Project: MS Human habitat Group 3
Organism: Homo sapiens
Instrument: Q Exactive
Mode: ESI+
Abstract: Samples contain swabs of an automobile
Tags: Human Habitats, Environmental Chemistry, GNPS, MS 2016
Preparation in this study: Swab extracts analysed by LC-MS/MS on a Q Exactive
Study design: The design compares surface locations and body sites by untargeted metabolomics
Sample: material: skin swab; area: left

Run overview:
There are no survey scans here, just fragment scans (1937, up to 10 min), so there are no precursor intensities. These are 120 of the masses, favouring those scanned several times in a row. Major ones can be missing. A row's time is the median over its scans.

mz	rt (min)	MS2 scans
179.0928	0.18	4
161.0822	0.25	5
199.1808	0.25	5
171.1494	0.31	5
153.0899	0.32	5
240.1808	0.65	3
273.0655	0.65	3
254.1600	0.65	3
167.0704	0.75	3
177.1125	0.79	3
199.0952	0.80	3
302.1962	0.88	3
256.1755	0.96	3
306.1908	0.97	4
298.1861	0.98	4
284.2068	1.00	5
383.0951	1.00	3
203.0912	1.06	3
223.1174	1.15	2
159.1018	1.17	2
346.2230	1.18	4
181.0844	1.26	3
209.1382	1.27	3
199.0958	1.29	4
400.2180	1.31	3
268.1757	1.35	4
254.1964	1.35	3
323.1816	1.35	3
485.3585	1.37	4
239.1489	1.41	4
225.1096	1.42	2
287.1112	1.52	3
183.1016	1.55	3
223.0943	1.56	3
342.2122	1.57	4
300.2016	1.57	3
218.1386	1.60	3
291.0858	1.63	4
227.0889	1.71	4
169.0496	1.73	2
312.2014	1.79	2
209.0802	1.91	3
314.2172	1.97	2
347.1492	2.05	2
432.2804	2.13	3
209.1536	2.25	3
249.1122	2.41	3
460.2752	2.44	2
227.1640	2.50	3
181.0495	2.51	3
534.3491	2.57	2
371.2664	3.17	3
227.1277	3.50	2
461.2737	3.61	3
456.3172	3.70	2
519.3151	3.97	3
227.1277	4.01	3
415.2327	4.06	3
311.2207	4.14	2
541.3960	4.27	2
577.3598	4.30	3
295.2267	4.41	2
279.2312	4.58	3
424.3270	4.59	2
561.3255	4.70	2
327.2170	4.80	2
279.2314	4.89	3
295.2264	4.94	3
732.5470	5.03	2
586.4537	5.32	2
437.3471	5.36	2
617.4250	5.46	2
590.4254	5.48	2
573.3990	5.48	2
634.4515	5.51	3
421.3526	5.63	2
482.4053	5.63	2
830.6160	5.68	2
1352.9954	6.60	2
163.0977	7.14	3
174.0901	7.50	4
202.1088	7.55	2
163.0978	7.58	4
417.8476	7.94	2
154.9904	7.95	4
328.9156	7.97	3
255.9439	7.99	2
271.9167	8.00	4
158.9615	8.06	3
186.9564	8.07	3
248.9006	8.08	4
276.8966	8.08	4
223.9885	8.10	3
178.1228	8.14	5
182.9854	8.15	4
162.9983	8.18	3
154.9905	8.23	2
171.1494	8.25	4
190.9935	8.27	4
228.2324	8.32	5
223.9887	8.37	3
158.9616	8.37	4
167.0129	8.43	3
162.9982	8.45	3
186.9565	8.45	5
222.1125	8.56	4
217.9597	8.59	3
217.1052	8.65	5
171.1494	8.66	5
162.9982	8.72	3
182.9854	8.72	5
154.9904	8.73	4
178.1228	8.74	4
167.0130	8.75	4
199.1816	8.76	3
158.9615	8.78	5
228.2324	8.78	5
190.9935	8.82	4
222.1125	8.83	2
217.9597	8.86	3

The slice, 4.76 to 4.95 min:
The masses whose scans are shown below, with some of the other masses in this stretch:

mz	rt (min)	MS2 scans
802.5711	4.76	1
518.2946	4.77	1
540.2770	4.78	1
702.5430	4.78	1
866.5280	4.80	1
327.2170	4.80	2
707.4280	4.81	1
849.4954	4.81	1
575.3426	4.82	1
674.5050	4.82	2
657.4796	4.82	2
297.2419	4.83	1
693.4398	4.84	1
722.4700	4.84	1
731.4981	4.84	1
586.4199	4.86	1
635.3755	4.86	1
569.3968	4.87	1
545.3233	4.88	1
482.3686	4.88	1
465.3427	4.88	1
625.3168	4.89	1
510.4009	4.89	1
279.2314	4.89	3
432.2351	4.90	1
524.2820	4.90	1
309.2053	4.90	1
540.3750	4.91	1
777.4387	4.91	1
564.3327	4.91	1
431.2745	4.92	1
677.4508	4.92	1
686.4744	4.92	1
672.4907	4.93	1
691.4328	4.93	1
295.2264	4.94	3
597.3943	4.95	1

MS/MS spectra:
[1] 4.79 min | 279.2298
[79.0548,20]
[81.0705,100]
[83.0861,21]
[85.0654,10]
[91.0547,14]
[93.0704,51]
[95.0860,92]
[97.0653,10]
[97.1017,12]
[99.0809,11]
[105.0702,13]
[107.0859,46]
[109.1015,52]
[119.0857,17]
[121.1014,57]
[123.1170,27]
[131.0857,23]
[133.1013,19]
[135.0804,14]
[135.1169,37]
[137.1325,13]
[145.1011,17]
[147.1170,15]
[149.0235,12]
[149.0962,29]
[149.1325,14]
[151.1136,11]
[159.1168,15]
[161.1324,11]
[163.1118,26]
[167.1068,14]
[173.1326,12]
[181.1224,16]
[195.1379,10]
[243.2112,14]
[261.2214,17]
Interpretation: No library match. Ranked ion formulas (unconfirmed): C16H32NaO2+ 0.13. Low-mass fragments fit 161.1324 C12H17+, 99.0809 C6H11O+, 97.1017 C7H13+, 85.0654 C5H9O+, 83.0861 C6H11+, 79.0548 C6H7+.

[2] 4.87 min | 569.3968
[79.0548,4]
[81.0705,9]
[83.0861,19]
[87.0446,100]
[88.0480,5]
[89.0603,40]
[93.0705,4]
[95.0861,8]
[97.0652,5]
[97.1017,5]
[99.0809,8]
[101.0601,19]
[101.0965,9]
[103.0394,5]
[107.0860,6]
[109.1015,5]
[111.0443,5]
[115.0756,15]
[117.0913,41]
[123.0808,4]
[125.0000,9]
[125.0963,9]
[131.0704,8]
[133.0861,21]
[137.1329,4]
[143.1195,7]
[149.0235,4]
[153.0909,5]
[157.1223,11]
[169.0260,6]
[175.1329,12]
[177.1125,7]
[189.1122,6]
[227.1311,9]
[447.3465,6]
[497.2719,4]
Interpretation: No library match. No confident formula. Low-mass fragments fit 157.1223 C9H17O2+, 131.0704 C6H11O3+, 125.0963 C8H13O+, 117.0913 C6H13O2+, 115.0756 C6H11O2+, 107.0860 C8H11+, 101.0965 C6H13O+, 101.0601 C5H9O2+, 99.0809 C6H11O+, 97.1017 C7H13+, 95.0861 C7H11+, 89.0603 C4H9O2+, 87.0446 C4H7O2+, 83.0861 C6H11+, 81.0705 C6H9+. Commonly read as 89.0603 (polyethylene glycol unit), though other structures fit.

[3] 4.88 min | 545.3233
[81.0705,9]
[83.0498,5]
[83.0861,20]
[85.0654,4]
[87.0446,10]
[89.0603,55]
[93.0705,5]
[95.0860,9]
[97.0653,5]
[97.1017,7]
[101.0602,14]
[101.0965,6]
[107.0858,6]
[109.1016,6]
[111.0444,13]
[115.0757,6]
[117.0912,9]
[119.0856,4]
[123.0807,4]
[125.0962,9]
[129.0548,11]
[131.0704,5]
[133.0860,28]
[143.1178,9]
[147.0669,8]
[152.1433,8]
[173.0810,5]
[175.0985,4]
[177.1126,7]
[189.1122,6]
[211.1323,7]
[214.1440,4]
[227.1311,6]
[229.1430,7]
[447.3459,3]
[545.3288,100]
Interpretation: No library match. Ranked ion formulas (unconfirmed): C30H45N2O7+ 0.13. Low-mass fragments fit 152.1433 C10H18N+, 147.0669 C7H7N4+, 131.0704 C6H11O3+, 129.0548 C6H9O3+, 125.0962 C8H13O+, 123.0807 C8H11O+, 119.0856 C9H11+, 117.0912 C6H13O2+, 115.0757 C6H11O2+, 111.0444 C6H7O2+, 109.1016 C8H13+, 107.0858 C8H11+, 101.0965 C6H13O+, 101.0602 C5H9O2+, 97.1017 C7H13+, 97.0653 C6H9O+, 95.0860 C7H11+, 93.0705 C7H9+, 89.0603 C4H9O2+, 87.0446 C4H7O2+, 85.0654 C5H9O+, 83.0861 C6H11+, 83.0498 C5H7O+, 81.0705 C6H9+. Commonly read as 89.0603 (polyethylene glycol unit), though other structures fit.

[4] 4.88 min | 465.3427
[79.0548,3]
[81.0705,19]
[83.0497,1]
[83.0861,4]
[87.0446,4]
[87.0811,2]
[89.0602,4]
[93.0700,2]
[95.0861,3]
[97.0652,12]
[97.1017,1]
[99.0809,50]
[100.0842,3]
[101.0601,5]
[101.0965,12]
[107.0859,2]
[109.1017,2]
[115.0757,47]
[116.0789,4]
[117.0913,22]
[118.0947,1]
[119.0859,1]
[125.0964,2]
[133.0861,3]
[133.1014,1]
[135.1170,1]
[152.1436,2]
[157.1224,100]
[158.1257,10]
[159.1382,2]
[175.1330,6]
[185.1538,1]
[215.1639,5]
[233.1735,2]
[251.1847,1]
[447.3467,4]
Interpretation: Ion C24H49O8+, likely [M+H]+ of C24H48O8; structure open. Confidence 0.90.
Candidates for C24H48O8 [M+H]+, with the chance of each:
C=CCOCC(C)OCC(C)OCC(C)OCC(C)OCC(C)OCC(C)OCC(C)O (in silico): 0.16
CCC(C)(C)C(=O)OCC(C)OCC(C)OCC(C)OCC(C)OCC(C)OCC(C)O: 0.03
something else: 0.81
Peak formulas, by exact mass:
81.0705 C6H9+
89.0602 C4H9O2+
97.0652 C6H9O+
99.0809 C6H11O+
101.0601 C5H9O2+
101.0965 C6H13O+
115.0757 C6H11O2+
117.0913 C6H13O2+
157.1224 C9H17O2+
175.1330 C9H19O3+
215.1639 C12H23O3+

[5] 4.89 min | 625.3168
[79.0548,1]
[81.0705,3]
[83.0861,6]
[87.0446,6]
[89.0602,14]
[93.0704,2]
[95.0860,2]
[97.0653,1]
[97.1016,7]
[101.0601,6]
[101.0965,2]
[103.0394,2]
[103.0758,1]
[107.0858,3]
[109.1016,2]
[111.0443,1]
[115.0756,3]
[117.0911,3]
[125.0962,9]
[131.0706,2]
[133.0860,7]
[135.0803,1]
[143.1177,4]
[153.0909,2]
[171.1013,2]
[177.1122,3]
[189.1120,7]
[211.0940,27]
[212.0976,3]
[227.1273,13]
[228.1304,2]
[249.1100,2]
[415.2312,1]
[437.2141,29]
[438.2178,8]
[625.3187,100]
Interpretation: Tentative composition C30H50NaO12+.
Peak formulas, by exact mass:
79.0548 C6H7+
81.0705 C6H9+
83.0861 C6H11+
87.0446 C4H7O2+
89.0602 C4H9O2+
93.0704 C7H9+
95.0860 C7H11+
97.0653 C6H9O+
97.1016 C7H13+
101.0601 C5H9O2+
101.0965 C6H13O+
103.0394 C4H7O3+
103.0758 C5H11O2+
107.0858 C8H11+
109.1016 C8H13+
111.0443 C6H7O2+
115.0756 C6H11O2+
117.0911 C6H13O2+
125.0962 C8H13O+
131.0706 C6H11O3+
135.0803 C9H11O+
153.0909 C9H13O2+
171.1013 C9H15O3+
189.1120 C9H17O4+
211.0940 C9H16NaO4+
227.1273 C12H19O4+
249.1100 C12H18NaO4+
415.2312 C19H36NaO8+
437.2141 C21H34NaO8+ (C9H16O4 lost)
625.3187 C30H50NaO12+ precursor

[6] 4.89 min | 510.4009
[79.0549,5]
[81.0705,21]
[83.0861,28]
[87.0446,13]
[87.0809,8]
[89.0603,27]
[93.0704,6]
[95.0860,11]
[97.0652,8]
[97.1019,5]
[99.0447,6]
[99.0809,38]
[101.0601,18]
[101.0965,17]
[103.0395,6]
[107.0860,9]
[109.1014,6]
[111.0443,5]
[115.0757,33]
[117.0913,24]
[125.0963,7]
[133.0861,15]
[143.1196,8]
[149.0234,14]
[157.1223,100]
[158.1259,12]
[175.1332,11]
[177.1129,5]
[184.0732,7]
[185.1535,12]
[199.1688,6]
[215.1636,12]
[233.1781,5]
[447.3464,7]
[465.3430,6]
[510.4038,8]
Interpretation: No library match. Ranked ion formulas (unconfirmed): C26H56NO8+ 0.28. Low-mass fragments fit 157.1223 C9H17O2+, 125.0963 C8H13O+, 117.0913 C6H13O2+, 115.0757 C6H11O2+, 111.0443 C6H7O2+, 109.1014 C8H13+, 107.0860 C8H11+, 103.0395 C4H7O3+, 101.0965 C6H13O+, 101.0601 C5H9O2+, 99.0809 C6H11O+, 99.0447 C5H7O2+, 97.0652 C6H9O+, 95.0860 C7H11+, 93.0704 C7H9+, 89.0603 C4H9O2+, 87.0809 C5H11O+, 87.0446 C4H7O2+, 83.0861 C6H11+, 81.0705 C6H9+. Commonly read as 89.0603 (polyethylene glycol unit), though other structures fit.

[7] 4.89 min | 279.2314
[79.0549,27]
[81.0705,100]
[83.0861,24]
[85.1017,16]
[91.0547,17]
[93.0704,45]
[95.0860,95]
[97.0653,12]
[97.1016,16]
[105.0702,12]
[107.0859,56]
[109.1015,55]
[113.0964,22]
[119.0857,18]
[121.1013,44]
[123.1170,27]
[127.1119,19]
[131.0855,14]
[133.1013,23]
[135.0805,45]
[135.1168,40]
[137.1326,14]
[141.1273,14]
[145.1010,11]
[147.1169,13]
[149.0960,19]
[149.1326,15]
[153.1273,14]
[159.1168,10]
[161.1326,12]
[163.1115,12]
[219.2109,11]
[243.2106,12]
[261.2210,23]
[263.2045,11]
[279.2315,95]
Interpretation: The ion is C18H31O2+. Confidence 1.00.
Peak formulas, by exact mass:
79.0549 C6H7+
81.0705 C6H9+ (C12H22O2 lost)
83.0861 C6H11+ (C12H20O2 lost)
85.1017 C6H13+ (C12H18O2 lost)
91.0547 C7H7+ (C11H24O2 lost)
93.0704 C7H9+ (C11H22O2 lost)
95.0860 C7H11+ (C11H20O2 lost)
97.0653 C6H9O+ (C12H22O lost)
97.1016 C7H13+ (C11H18O2 lost)
105.0702 C8H9+ (C10H22O2 lost)
107.0859 C8H11+ (C10H20O2 lost)
109.1015 C8H13+ (C10H18O2 lost)
113.0964 C7H13O+ (C11H18O lost)
119.0857 C9H11+ (C9H20O2 lost)
121.1013 C9H13+ (C9H18O2 lost)
123.1170 C9H15+ (C9H16O2 lost)
127.1119 C8H15O+ (C10H16O lost)
131.0855 C10H11+
135.0805 C9H11O+ (C9H20O lost)
135.1168 C10H15+ (C8H16O2 lost)
137.1326 C10H17+ (C8H14O2 lost)
141.1273 C9H17O+ (C9H14O lost)
145.1010 C11H13+
147.1169 C11H15+ (C7H16O2 lost)
149.0960 C10H13O+ (C8H18O lost)
149.1326 C11H17+ (C7H14O2 lost)
153.1273 C10H17O+ (C8H14O lost)
161.1326 C12H17+ (C6H14O2 lost)
163.1115 C11H15O+ (C7H16O lost)
219.2109 C16H27+ (C2H4O2 lost)
243.2106 C18H27+ (2 H2O lost)
261.2210 C18H29O+ (H2O lost)
279.2315 C18H31O2+ precursor

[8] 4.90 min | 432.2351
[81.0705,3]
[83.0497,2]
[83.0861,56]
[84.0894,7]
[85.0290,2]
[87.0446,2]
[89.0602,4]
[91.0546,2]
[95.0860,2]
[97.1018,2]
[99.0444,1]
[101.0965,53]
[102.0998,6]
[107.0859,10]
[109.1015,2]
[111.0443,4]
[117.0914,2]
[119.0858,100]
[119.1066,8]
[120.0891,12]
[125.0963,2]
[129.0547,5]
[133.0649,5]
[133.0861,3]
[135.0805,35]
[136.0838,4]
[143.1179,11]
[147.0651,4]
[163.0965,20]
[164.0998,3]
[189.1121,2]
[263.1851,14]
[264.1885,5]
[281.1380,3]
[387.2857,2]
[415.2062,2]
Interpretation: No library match. Ranked ion formulas (unconfirmed): C19H34N3O8+ 0.31. Low-mass fragments fit 143.1179 C7H15N2O+, 135.0805 C9H11O+, 119.1066 C6H15O2+, 119.0858 C9H11+, 107.0859 C8H11+, 101.0965 C6H13O+, 83.0861 C6H11+.

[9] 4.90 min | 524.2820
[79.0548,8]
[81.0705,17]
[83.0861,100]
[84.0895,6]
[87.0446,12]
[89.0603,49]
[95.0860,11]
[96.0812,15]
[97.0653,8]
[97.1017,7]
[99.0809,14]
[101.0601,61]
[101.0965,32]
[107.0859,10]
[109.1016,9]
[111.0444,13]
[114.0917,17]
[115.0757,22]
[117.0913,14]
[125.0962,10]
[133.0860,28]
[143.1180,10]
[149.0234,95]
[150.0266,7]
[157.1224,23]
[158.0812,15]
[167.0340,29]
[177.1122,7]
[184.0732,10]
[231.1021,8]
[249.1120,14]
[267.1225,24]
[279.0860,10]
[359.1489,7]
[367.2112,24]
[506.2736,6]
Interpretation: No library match. Ranked ion formulas (unconfirmed): C25H43NNaO9+ 0.23. Low-mass fragments fit 158.0812 C7H12NO3+, 157.1224 C9H17O2+, 143.1180 C7H15N2O+, 125.0962 C8H13O+, 117.0913 C6H13O2+, 115.0757 C6H11O2+, 114.0917 C6H12NO+, 111.0444 C6H7O2+, 109.1016 C8H13+, 107.0859 C8H11+, 101.0965 C6H13O+, 101.0601 C5H9O2+, 99.0809 C6H11O+, 97.1017 C7H13+, 97.0653 C6H9O+, 96.0812 C6H10N+, 95.0860 C7H11+, 89.0603 C4H9O2+, 87.0446 C4H7O2+, 83.0861 C6H11+, 81.0705 C6H9+, 79.0548 C6H7+. Commonly read as 89.0603 (polyethylene glycol unit), though other structures fit.

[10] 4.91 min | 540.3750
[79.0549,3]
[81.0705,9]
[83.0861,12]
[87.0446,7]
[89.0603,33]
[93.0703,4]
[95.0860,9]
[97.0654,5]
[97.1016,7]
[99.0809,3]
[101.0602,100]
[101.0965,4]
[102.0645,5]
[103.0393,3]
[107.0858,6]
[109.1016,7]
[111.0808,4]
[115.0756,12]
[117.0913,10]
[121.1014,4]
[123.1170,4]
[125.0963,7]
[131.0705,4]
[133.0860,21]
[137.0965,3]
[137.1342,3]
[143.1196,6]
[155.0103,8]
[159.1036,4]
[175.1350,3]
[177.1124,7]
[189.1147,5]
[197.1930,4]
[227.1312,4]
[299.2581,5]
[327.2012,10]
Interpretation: Tentative composition C26H54NO10+. This spectrum alone may not be enough to confirm it. Confidence 0.54.
Peak formulas, by exact mass:
81.0705 C6H9+
83.0861 C6H11+
87.0446 C4H7O2+
89.0603 C4H9O2+
93.0703 C7H9+
95.0860 C7H11+
97.0654 C6H9O+
97.1016 C7H13+
101.0602 C5H9O2+
101.0965 C6H13O+
107.0858 C8H11+
109.1016 C8H13+
115.0756 C6H11O2+
117.0913 C6H13O2+
125.0963 C8H13O+
131.0705 C6H11O3+
299.2581 C18H35O3+
327.2012 C14H31O8+

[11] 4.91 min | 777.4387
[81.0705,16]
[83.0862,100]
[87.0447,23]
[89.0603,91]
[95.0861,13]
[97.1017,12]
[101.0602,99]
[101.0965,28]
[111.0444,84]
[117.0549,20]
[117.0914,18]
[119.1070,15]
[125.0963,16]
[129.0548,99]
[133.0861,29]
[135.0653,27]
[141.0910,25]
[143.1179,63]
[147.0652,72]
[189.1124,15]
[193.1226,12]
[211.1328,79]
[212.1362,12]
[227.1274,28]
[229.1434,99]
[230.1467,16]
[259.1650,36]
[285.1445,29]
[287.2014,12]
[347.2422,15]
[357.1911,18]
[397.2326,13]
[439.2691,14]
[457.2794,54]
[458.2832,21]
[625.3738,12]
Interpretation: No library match. No confident formula. Low-mass fragments fit 143.1179 C7H15N2O+, 141.0910 C8H13O2+, 129.0548 C6H9O3+, 125.0963 C8H13O+, 119.1070 C6H15O2+, 117.0914 C6H13O2+, 117.0549 C5H9O3+, 111.0444 C6H7O2+, 101.0965 C6H13O+, 101.0602 C5H9O2+, 97.1017 C7H13+, 95.0861 C7H11+, 89.0603 C4H9O2+, 87.0447 C4H7O2+, 83.0862 C6H11+, 81.0705 C6H9+. Commonly read as 89.0603 (polyethylene glycol unit), though other structures fit.

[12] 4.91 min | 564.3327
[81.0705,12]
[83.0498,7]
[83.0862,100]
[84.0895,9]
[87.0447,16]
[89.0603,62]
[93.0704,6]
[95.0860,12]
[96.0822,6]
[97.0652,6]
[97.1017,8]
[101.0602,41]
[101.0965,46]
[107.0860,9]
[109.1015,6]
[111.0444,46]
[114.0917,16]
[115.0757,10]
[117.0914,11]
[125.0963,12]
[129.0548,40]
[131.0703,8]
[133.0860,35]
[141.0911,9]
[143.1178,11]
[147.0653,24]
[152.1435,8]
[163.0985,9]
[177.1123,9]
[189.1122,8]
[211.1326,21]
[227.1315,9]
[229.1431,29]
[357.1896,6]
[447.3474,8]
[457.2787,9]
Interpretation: Tentative composition C29H51NNaO6S+. This spectrum alone may not be enough to confirm it. Confidence 0.65.
Peak formulas, by exact mass:
81.0705 C6H9+
83.0498 C5H7O+
83.0862 C6H11+
87.0447 C4H7O2+
93.0704 C7H9+
95.0860 C7H11+
97.0652 C6H9O+
97.1017 C7H13+
101.0602 C5H9O2+
101.0965 C6H13O+
107.0860 C8H11+
109.1015 C8H13+
111.0444 C6H7O2+
114.0917 C6H12NO+
115.0757 C6H11O2+
117.0914 C6H13O2+
125.0963 C8H13O+
129.0548 C6H9O3+
131.0703 C6H11O3+
141.0911 C8H13O2+
147.0653 C6H11O4+
152.1435 C10H18N+
189.1122 C9H17O4+
211.1326 C12H19O3+
229.1431 C12H21O4+
447.3474 C28H47O4+ (CH4NNaO2S lost)
457.2787 C28H41O3S+

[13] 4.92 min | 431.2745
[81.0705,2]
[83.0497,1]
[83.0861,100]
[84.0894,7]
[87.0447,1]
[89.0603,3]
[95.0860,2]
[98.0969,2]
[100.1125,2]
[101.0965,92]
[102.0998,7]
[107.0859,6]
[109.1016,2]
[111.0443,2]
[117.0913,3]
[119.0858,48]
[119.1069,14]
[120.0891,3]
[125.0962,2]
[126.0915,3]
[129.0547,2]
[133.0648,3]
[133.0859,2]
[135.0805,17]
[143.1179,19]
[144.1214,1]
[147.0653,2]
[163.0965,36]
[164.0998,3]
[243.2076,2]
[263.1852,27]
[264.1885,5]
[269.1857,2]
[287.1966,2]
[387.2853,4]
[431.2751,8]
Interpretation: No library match. Ranked ion formulas (unconfirmed): C21H39N2O7+ 0.25. Low-mass fragments fit 143.1179 C7H15N2O+, 135.0805 C9H11O+, 119.1069 C6H15O2+, 119.0858 C9H11+, 107.0859 C8H11+, 101.0965 C6H13O+, 83.0861 C6H11+.

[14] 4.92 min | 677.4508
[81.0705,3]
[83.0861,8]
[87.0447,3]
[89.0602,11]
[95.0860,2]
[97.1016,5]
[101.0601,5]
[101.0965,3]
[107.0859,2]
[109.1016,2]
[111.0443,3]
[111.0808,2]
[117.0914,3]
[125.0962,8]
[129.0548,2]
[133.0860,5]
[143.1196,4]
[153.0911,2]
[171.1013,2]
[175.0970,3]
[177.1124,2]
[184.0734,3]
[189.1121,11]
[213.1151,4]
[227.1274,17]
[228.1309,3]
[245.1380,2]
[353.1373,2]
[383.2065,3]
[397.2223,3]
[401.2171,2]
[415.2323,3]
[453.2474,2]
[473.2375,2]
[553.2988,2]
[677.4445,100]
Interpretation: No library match. No confident formula. Low-mass fragments fit 129.0548 C6H9O3+, 125.0962 C8H13O+, 117.0914 C6H13O2+, 111.0808 C7H11O+, 111.0443 C6H7O2+, 109.1016 C8H13+, 107.0859 C8H11+, 101.0965 C6H13O+, 101.0601 C5H9O2+, 97.1016 C7H13+, 95.0860 C7H11+, 89.0602 C4H9O2+, 87.0447 C4H7O2+, 83.0861 C6H11+, 81.0705 C6H9+. Commonly read as 89.0602 (polyethylene glycol unit), though other structures fit.

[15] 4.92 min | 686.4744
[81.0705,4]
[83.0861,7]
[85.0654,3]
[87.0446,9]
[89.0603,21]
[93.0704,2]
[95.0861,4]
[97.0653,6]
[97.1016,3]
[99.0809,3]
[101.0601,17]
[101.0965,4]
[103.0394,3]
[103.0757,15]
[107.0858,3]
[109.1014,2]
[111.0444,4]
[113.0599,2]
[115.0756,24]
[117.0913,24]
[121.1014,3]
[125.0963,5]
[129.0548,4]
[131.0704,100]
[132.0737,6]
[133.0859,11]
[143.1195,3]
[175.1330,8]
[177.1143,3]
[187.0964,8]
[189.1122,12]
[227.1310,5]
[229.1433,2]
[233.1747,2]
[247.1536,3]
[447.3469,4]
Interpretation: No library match. Ranked ion formulas (unconfirmed): C37H69NO8P+ 0.63. If right, neutral C37H68NO8P, [M+H]+. If C37H69NO8P+: assigned product ions: 447.3469 C28H47O4+, 189.1122 C9H17O4+, 187.0964 C9H15O4+, 175.1330 C9H19O3+, 131.0704 C6H11O3+, 125.0963 C8H13O+, 117.0913 C6H13O2+, 115.0756 C6H11O2+, 103.0757 C5H11O2+, 101.0601 C5H9O2+, 97.0653 C6H9O+, 87.0446 C4H7O2+, 83.0861 C6H11+, 81.0705 C6H9+.

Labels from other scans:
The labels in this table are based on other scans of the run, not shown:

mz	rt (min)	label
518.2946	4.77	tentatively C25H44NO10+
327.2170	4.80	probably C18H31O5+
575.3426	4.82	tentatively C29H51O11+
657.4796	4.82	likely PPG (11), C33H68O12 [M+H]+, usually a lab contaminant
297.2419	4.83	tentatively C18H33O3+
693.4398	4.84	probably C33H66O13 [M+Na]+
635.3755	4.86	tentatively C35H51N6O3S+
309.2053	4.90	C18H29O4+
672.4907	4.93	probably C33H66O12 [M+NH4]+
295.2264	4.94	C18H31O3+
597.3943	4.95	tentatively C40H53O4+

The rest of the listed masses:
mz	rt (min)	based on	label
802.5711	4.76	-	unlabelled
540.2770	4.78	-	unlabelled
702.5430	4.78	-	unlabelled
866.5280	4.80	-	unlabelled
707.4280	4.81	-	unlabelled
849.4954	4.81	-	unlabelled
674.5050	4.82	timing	probably [M+NH4]+ of the molecule that gives 657.4796 (likely PPG (11)), usually a lab contaminant
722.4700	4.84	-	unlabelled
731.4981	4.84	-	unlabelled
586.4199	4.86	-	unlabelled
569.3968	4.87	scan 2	unlabelled
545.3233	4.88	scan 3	unlabelled
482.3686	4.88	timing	probably [M+NH4]+ of the molecule that gives 465.3427 (C24H48O8)
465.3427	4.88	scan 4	probably C24H48O8 [M+H]+
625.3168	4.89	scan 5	tentatively C30H50NaO12+
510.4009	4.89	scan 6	unlabelled
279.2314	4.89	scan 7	C18H31O2+
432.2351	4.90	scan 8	unlabelled
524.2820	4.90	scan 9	unlabelled
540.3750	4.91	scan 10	tentatively C26H54NO10+
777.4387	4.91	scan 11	unlabelled
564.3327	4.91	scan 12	tentatively C29H51NNaO6S+
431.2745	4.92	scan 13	unlabelled
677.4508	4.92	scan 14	unlabelled
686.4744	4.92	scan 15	unlabelled
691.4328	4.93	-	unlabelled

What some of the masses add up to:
- At 4.82 min, 2 masses probably come from one molecule, likely PPG (11) (C33H68O12), usually a lab contaminant: 657.4796 [M+H]+ and 674.5050 [M+NH4]+.
- At 4.88 min, 2 masses probably come from one molecule, C24H48O8: 465.3427 [M+H]+ and 482.3686 [M+NH4]+.